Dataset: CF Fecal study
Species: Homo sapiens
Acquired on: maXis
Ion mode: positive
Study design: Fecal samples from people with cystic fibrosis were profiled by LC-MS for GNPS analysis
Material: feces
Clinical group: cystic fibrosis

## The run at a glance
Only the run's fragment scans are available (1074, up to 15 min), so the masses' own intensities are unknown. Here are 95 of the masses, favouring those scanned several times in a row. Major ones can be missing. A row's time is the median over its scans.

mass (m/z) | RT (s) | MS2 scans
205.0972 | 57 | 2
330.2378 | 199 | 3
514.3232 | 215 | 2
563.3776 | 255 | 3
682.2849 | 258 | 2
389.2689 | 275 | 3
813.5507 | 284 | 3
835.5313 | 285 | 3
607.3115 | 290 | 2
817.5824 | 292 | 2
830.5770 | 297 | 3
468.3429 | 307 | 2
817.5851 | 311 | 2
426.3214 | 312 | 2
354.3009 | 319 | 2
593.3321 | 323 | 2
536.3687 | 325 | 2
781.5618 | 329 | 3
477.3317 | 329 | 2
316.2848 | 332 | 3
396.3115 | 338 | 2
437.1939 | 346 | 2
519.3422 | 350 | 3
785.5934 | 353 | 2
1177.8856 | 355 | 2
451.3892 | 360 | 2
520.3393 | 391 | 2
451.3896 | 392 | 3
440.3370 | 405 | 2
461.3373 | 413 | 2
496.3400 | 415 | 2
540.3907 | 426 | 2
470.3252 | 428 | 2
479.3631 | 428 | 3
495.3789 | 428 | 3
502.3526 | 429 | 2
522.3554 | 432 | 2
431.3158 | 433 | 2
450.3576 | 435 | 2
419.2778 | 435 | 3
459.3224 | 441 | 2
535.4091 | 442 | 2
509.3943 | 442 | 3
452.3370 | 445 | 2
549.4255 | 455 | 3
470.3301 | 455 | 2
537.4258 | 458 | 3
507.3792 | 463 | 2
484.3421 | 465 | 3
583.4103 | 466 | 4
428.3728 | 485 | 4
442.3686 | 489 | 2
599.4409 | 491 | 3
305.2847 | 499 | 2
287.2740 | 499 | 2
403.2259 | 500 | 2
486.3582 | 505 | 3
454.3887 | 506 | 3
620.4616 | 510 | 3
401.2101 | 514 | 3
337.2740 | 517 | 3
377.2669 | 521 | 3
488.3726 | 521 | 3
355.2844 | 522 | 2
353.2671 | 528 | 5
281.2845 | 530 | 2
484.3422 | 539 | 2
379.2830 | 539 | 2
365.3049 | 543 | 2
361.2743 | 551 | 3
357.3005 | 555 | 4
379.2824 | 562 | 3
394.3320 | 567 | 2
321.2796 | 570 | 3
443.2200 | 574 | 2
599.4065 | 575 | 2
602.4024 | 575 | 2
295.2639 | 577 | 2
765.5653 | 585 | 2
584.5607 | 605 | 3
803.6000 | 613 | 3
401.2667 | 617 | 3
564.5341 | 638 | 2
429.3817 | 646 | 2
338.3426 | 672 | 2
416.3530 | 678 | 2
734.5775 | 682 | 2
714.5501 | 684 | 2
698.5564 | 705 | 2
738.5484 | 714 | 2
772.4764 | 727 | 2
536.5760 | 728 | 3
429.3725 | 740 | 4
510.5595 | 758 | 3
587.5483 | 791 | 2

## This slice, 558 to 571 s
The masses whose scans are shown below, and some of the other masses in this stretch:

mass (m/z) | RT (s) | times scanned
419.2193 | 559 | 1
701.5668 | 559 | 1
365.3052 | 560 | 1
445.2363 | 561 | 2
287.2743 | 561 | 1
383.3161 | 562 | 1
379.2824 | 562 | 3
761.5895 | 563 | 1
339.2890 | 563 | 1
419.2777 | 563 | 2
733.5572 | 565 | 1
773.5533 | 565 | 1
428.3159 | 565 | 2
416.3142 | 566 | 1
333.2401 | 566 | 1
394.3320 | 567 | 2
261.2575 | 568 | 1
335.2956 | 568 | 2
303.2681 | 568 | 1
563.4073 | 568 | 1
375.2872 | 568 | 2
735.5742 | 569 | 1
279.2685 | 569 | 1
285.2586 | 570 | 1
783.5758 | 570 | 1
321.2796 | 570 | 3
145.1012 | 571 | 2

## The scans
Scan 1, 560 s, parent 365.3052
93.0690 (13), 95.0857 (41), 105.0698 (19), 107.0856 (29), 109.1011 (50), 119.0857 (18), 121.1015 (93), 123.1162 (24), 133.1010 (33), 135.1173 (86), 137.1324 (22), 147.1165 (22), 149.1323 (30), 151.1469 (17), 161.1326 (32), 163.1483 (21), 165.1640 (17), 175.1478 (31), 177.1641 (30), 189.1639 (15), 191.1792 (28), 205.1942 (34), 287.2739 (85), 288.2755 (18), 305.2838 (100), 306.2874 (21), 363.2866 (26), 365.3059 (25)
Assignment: Composition C23H41O3+; not identified further.
Peaks:
- m/z 365.3059 precursor
- m/z 305.2838 C21H37O+ (loss of C2H4O2)
- m/z 287.2739 C21H35+ (loss of C2H6O3)
- m/z 205.1942 C15H25+ (loss of C8H16O3)
- m/z 191.1792 C14H23+ (loss of C9H18O3)
- m/z 189.1639 C14H21+ (loss of C9H20O3)
- m/z 177.1641 C13H21+ (loss of C10H20O3)
- m/z 175.1478 C13H19+ (loss of C10H22O3)
- m/z 165.1640 C12H21+
- m/z 163.1483 C12H19+
- m/z 161.1326 C12H17+
- m/z 149.1323 C11H17+
- m/z 147.1165 C11H15+
- m/z 137.1324 C10H17+
- m/z 135.1173 C10H15+
- m/z 133.1010 C10H13+
- m/z 123.1162 C9H15+
- m/z 121.1015 C9H13+
- m/z 119.0857 C9H11+
- m/z 109.1011 C8H13+
- m/z 107.0856 C8H11+
- m/z 105.0698 C8H9+
- m/z 95.0857 C7H11+
- m/z 93.0690 C7H9+

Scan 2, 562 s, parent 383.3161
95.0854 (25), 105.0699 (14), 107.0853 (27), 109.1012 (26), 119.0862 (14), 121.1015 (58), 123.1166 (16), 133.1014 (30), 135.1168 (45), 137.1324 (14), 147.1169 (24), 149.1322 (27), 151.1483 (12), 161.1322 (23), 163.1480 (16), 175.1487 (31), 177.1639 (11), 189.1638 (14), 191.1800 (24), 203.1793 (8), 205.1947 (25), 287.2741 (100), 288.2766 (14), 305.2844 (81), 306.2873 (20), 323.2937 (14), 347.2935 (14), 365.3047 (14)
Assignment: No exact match. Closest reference: Avocadene 2-acetate, C=CCCCCCCCCCCCC(O)CC(CO)OC(C)=O ([M+H]+ 329.2686), shifted by +54.0470 (+C4H6). So [M+H]+ of C23H42O4. The link is tentative.
Peaks:
- m/z 323.2937 C21H39O2+ (loss of C2H4O2)
- m/z 305.2844 C21H37O+ (loss of C2H6O3)
- m/z 287.2741 C21H35+
- m/z 205.1947 C15H25+ (loss of C8H18O4)
- m/z 203.1793 C15H23+
- m/z 191.1800 C14H23+ (loss of C9H20O4)
- m/z 189.1638 C14H21+
- m/z 177.1639 C13H21+
- m/z 175.1487 C13H19+
- m/z 163.1480 C12H19+
- m/z 161.1322 C12H17+
- m/z 151.1483 C11H19+
- m/z 149.1322 C11H17+
- m/z 147.1169 C11H15+
- m/z 137.1324 C10H17+
- m/z 135.1168 C10H15+
- m/z 133.1014 C10H13+
- m/z 123.1166 C9H15+
- m/z 121.1015 C9H13+
- m/z 109.1012 C8H13+
- m/z 107.0853 C8H11+
- m/z 105.0699 C8H9+
- m/z 95.0854 C7H11+

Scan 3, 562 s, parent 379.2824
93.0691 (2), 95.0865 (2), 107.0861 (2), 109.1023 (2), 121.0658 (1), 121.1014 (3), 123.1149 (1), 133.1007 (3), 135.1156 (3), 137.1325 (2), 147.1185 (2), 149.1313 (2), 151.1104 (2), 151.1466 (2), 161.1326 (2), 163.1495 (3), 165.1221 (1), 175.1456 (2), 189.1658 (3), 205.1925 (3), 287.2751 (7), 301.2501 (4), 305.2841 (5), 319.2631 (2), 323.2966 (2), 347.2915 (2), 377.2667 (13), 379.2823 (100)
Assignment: Best ion formula, uncertain: C21H40NaO4+.

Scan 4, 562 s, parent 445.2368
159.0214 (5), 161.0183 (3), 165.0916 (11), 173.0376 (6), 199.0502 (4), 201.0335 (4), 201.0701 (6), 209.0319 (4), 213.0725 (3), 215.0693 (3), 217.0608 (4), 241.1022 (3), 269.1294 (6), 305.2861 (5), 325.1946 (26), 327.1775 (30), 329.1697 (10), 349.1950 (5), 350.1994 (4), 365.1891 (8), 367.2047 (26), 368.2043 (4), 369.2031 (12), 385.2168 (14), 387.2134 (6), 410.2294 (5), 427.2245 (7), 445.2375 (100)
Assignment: Losses from the precursor: H2O to 427.2245, C2H4O2 to 385.2168. Small ions: 165.0916 C10H13O2+.

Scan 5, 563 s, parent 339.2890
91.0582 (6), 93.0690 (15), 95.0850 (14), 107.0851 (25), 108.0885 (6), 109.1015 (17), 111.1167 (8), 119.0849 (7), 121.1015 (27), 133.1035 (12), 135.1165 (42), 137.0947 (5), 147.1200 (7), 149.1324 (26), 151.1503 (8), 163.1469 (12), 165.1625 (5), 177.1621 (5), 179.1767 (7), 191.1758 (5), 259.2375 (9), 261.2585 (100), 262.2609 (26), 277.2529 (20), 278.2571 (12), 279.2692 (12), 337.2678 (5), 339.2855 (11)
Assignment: Composition C21H39O3+; not identified further.
Peaks:
- m/z 339.2855 precursor
- m/z 279.2692 C19H35O+ (loss of C2H4O2)
- m/z 277.2529 C19H33O+ (loss of C2H6O2)
- m/z 261.2585 C19H33+ (loss of C2H6O3)
- m/z 149.1324 C11H17+ (loss of C10H22O3)
- m/z 135.1165 C10H15+
- m/z 121.1015 C9H13+
- m/z 119.0849 C9H11+
- m/z 111.1167 C8H15+
- m/z 109.1015 C8H13+
- m/z 107.0851 C8H11+
- m/z 95.0850 C7H11+
- m/z 93.0690 C7H9+

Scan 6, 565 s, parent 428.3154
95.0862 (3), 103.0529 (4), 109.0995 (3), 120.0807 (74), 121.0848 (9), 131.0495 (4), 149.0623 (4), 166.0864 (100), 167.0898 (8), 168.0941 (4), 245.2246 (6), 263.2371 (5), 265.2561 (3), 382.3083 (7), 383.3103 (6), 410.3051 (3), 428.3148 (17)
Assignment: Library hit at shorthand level: FA 18:2 amide of phenylalanine | C27H41NO3 | [M+H]+.
Peaks:
- m/z 428.3148 precursor
- m/z 263.2371 C18H31O+ (loss of C9H11NO2)
- m/z 166.0864 C9H12NO2+
- m/z 131.0495 C9H7O+
- m/z 120.0807 C8H10N+
- m/z 95.0862 C7H11+

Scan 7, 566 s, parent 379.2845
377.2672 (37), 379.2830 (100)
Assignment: Best ion formula, uncertain: C23H39O4+. This ion alone may not settle the call.

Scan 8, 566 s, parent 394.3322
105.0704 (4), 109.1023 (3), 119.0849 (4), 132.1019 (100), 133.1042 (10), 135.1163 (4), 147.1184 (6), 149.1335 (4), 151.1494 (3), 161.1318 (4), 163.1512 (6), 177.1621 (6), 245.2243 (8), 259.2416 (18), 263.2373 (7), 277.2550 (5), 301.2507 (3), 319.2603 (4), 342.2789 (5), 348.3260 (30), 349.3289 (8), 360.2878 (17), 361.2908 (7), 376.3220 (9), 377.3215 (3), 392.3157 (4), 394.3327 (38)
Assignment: Tentatively the lipid FA 18:2 amide of leucine (C24H43NO3, [M+H]+).
Peaks:
- m/z 394.3327 precursor
- m/z 376.3220 C24H42NO2+ (loss of H2O)
- m/z 360.2878 C23H38NO2+
- m/z 348.3260 C23H42NO+ (loss of CH2O2)
- m/z 342.2789 C23H36NO+
- m/z 263.2373 C18H31O+ (loss of C6H13NO2)
- m/z 259.2416 C19H31+ (loss of C5H13NO3)
- m/z 161.1318 C12H17+
- m/z 132.1019 C6H14NO2+
- m/z 119.0849 C9H11+
- m/z 105.0704 C8H9+

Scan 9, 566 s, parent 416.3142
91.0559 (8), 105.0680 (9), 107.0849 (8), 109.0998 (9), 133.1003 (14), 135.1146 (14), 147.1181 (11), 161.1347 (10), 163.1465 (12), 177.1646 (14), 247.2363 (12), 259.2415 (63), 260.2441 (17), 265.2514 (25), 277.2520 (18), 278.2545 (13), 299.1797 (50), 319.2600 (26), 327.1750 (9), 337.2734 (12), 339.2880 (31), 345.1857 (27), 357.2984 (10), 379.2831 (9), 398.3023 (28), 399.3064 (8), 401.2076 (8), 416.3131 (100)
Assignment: Comes out with scan 8, and the two masses fit one molecule, C24H43NO3, as [M+H]+ there and [M+Na]+ here. Without that clue: Losses from the precursor: H2O to 398.3023. Small ions: 133.1003 C10H13+, 107.0849 C8H11+.

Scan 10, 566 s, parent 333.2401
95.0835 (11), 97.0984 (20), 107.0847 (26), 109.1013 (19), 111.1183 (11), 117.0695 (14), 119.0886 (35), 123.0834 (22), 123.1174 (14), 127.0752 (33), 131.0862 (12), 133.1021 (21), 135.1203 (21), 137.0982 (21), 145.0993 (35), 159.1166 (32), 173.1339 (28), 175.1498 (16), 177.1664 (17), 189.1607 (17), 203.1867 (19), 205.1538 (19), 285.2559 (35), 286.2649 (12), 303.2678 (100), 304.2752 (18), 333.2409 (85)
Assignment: Composition C19H34NaO3+; not identified further. This ion alone may not settle the call.

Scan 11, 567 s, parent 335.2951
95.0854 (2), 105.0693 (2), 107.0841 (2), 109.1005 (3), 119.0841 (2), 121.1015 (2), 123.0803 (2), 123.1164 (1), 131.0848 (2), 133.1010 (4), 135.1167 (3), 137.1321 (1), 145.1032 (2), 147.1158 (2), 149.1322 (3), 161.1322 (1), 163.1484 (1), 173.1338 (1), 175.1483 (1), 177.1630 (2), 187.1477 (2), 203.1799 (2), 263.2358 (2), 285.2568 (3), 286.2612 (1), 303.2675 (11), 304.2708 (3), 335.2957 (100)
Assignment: Tentatively the lipid FA 21:3 methyl ester (C22H38O2, [M+H]+).
Peaks:
- m/z 335.2957 precursor
- m/z 303.2675 C21H35O+ (loss of CH4O)
- m/z 285.2568 C21H33+
- m/z 263.2358 C18H31O+ (loss of C4H8O)
- m/z 203.1799 C15H23+ (loss of C7H16O2)
- m/z 177.1630 C13H21+ (loss of C9H18O2)
- m/z 175.1483 C13H19+ (loss of C9H20O2)
- m/z 163.1484 C12H19+ (loss of C10H20O2)
- m/z 161.1322 C12H17+ (loss of C10H22O2)
- m/z 149.1322 C11H17+ (loss of C11H22O2)
- m/z 147.1158 C11H15+ (loss of C11H24O2)
- m/z 137.1321 C10H17+ (loss of C12H22O2)
- m/z 135.1167 C10H15+
- m/z 133.1010 C10H13+
- m/z 131.0848 C10H11+
- m/z 123.1164 C9H15+
- m/z 123.0803 C8H11O+
- m/z 121.1015 C9H13+
- m/z 109.1005 C8H13+
- m/z 105.0693 C8H9+
- m/z 95.0854 C7H11+

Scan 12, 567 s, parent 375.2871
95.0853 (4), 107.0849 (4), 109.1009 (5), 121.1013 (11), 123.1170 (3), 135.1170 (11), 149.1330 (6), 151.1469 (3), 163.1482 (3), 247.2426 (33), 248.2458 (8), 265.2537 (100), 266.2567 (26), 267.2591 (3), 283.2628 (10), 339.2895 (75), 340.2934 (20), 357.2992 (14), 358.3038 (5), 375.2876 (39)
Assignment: Ranked ion formulas (unconfirmed): C22H40NaO3+, score 0.10. Small ions: 149.1330 C11H17+, 135.1170 C10H15+, 121.1013 C9H13+.

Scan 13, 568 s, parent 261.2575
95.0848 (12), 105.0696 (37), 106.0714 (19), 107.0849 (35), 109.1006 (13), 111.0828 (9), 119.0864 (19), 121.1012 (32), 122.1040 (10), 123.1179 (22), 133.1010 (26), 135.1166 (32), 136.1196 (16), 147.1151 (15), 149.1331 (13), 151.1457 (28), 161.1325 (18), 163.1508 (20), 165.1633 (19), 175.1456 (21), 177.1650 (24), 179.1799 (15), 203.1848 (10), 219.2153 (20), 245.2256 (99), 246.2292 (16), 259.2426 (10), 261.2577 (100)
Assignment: Composition C19H33+; not identified further.
Peaks:
- m/z 261.2577 precursor
- m/z 245.2256 C18H29+ (loss of CH4)
- m/z 179.1799 C13H23+ (loss of C6H10)
- m/z 165.1633 C12H21+ (loss of C7H12)
- m/z 161.1325 C12H17+ (loss of C7H16)
- m/z 149.1331 C11H17+ (loss of C8H16)
- m/z 135.1166 C10H15+ (loss of C9H18)
- m/z 133.1010 C10H13+ (loss of C9H20)
- m/z 121.1012 C9H13+ (loss of C10H20)
- m/z 119.0864 C9H11+ (loss of C10H22)
- m/z 109.1006 C8H13+ (loss of C11H20)
- m/z 107.0849 C8H11+ (loss of C11H22)
- m/z 105.0696 C8H9+ (loss of C11H24)
- m/z 95.0848 C7H11+ (loss of C12H22)

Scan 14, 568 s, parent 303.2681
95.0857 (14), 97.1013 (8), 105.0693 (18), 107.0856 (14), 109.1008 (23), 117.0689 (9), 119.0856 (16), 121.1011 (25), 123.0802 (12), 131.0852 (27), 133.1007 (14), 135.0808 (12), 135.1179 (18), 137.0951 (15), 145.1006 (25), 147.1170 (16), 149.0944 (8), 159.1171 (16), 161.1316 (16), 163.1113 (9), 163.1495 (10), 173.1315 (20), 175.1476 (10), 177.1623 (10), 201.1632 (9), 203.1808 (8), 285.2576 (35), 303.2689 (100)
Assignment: Composition C21H35O+; not identified further.
Peaks:
- m/z 303.2689 precursor
- m/z 285.2576 C21H33+ (loss of H2O)
- m/z 201.1632 C15H21+ (loss of C6H14O)
- m/z 175.1476 C13H19+ (loss of C8H16O)
- m/z 173.1315 C13H17+ (loss of C8H18O)
- m/z 163.1113 C11H15O+ (loss of C10H20)
- m/z 161.1316 C12H17+ (loss of C9H18O)
- m/z 159.1171 C12H15+ (loss of C9H20O)
- m/z 147.1170 C11H15+ (loss of C10H20O)
- m/z 145.1006 C11H13+ (loss of C10H22O)
- m/z 137.0951 C9H13O+ (loss of C12H22)
- m/z 135.0808 C9H11O+ (loss of C12H24)
- m/z 133.1007 C10H13+ (loss of C11H22O)
- m/z 131.0852 C10H11+ (loss of C11H24O)
- m/z 123.0802 C8H11O+ (loss of C13H24)
- m/z 121.1011 C9H13+ (loss of C12H22O)
- m/z 119.0856 C9H11+ (loss of C12H24O)
- m/z 117.0689 C9H9+ (loss of C12H26O)
- m/z 109.1008 C8H13+ (loss of C13H22O)
- m/z 107.0856 C8H11+ (loss of C13H24O)
- m/z 105.0693 C8H9+ (loss of C13H26O)
- m/z 97.1013 C7H13+
- m/z 95.0857 C7H11+

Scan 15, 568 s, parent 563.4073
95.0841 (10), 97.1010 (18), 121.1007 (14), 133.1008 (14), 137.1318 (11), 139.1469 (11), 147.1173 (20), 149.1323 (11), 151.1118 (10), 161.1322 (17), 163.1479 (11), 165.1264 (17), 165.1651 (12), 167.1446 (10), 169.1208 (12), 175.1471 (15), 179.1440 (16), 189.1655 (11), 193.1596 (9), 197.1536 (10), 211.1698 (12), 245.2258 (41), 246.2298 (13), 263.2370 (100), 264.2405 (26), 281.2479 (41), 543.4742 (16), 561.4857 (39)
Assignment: Small ions: 163.1479 C12H19+, 161.1322 C12H17+, 151.1118 C10H15O+, 149.1323 C11H17+, 147.1173 C11H15+, 137.1318 C10H17+, 133.1008 C10H13+, 121.1007 C9H13+, 97.1010 C7H13+.

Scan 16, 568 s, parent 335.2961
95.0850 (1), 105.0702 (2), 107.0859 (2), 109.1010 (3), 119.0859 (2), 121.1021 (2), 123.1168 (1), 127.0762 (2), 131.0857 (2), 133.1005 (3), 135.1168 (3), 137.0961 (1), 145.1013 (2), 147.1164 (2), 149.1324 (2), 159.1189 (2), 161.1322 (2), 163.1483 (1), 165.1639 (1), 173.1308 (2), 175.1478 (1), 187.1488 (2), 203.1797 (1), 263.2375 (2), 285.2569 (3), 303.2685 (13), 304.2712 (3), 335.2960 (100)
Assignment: Tentatively the lipid FA 21:3 methyl ester (C22H38O2, [M+H]+).
Peaks:
- m/z 335.2960 precursor
- m/z 303.2685 C21H35O+ (loss of CH4O)
- m/z 285.2569 C21H33+
- m/z 263.2375 C18H31O+ (loss of C4H8O)
- m/z 203.1797 C15H23+ (loss of C7H16O2)
- m/z 175.1478 C13H19+ (loss of C9H20O2)
- m/z 165.1639 C12H21+ (loss of C10H18O2)
- m/z 163.1483 C12H19+ (loss of C10H20O2)
- m/z 161.1322 C12H17+ (loss of C10H22O2)
- m/z 149.1324 C11H17+ (loss of C11H22O2)
- m/z 147.1164 C11H15+ (loss of C11H24O2)
- m/z 145.1013 C11H13+
- m/z 137.0961 C9H13O+ (loss of C13H26O)
- m/z 135.1168 C10H15+
- m/z 133.1005 C10H13+
- m/z 131.0857 C10H11+
- m/z 127.0762 C7H11O2+
- m/z 123.1168 C9H15+
- m/z 119.0859 C9H11+
- m/z 109.1010 C8H13+
- m/z 107.0859 C8H11+
- m/z 105.0702 C8H9+
- m/z 95.0850 C7H11+

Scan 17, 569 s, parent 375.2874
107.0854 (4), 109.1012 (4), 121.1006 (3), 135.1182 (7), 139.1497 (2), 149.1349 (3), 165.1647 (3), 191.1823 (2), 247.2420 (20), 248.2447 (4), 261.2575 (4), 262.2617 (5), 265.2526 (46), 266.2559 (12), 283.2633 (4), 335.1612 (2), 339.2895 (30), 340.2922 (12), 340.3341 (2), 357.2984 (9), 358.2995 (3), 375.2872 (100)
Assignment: Small ions: 121.1006 C9H13+, 109.1012 C8H13+, 107.0854 C8H11+.

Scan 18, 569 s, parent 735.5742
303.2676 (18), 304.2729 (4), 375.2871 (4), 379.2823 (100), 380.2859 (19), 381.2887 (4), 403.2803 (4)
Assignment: Composition C42H80NaO8+; not identified further.
Peaks:
- m/z 303.2676 C21H35O+

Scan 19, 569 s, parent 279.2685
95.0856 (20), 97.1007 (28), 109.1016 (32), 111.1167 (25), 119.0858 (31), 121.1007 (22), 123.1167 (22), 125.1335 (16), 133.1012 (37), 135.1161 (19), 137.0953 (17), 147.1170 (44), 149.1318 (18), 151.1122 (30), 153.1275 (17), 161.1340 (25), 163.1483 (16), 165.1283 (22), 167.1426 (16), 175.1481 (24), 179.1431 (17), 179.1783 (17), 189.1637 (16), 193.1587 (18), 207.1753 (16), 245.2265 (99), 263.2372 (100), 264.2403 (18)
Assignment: Composition C19H35O+; not identified further.
Peaks:
- m/z 263.2372 C18H31O+ (loss of CH4)
- m/z 245.2265 C18H29+
- m/z 193.1587 C13H21O+ (loss of C6H14)
- m/z 179.1431 C12H19O+ (loss of C7H16)
- m/z 167.1426 C11H19O+ (loss of C8H16)
- m/z 163.1483 C12H19+ (loss of C7H16O)
- m/z 153.1275 C10H17O+ (loss of C9H18)
- m/z 151.1122 C10H15O+ (loss of C9H20)
- m/z 149.1318 C11H17+ (loss of C8H18O)
- m/z 147.1170 C11H15+
- m/z 137.0953 C9H13O+ (loss of C10H22)
- m/z 135.1161 C10H15+ (loss of C9H20O)
- m/z 133.1012 C10H13+
- m/z 123.1167 C9H15+ (loss of C10H20O)
- m/z 121.1007 C9H13+ (loss of C10H22O)
- m/z 119.0858 C9H11+
- m/z 111.1167 C8H15+ (loss of C11H20O)
- m/z 109.1016 C8H13+ (loss of C11H22O)
- m/z 97.1007 C7H13+ (loss of C12H22O)
- m/z 95.0856 C7H11+ (loss of C12H24O)

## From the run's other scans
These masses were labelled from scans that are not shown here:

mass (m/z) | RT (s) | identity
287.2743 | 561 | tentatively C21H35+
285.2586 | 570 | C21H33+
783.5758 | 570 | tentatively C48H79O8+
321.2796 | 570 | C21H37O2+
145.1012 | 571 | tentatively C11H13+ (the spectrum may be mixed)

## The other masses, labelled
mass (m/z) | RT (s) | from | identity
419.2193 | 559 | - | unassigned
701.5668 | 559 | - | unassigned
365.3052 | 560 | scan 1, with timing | probably [M+H-H2O]+ of the molecule that gives 383.3161 (C23H42O4)
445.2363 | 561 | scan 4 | unassigned
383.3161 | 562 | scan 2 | probably C23H42O4 [M+H]+
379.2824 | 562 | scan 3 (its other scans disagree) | tentatively C21H40NaO4+
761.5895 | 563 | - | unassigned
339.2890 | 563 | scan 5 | C21H39O3+
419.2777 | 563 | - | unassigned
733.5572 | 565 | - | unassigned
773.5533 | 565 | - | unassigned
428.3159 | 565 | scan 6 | putatively FA 18:2 amide of phenylalanine, C27H41NO3 [M+H]+
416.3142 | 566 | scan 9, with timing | probably [M+Na]+ of the molecule that gives 394.3320 (tentatively FA 18:2 amide of leucine)
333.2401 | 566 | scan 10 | probably C19H34NaO3+
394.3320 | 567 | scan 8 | tentatively FA 18:2 amide of leucine, C24H43NO3 [M+H]+
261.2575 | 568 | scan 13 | C19H33+
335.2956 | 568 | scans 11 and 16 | tentatively FA 21:3 methyl ester, C22H38O2 [M+H]+
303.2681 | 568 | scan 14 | C21H35O+
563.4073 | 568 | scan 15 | unassigned
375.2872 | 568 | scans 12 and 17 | unassigned
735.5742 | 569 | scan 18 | C42H80NaO8+
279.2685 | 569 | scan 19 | C19H35O+

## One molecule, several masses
- At 562 s, 2 masses probably come from one molecule, C23H42O4: 383.3161 [M+H]+ and 365.3052 [M+H-H2O]+.
- At 567 s, 2 masses probably come from one molecule, tentatively FA 18:2 amide of leucine (C24H43NO3): 394.3320 [M+H]+ and 416.3142 [M+Na]+.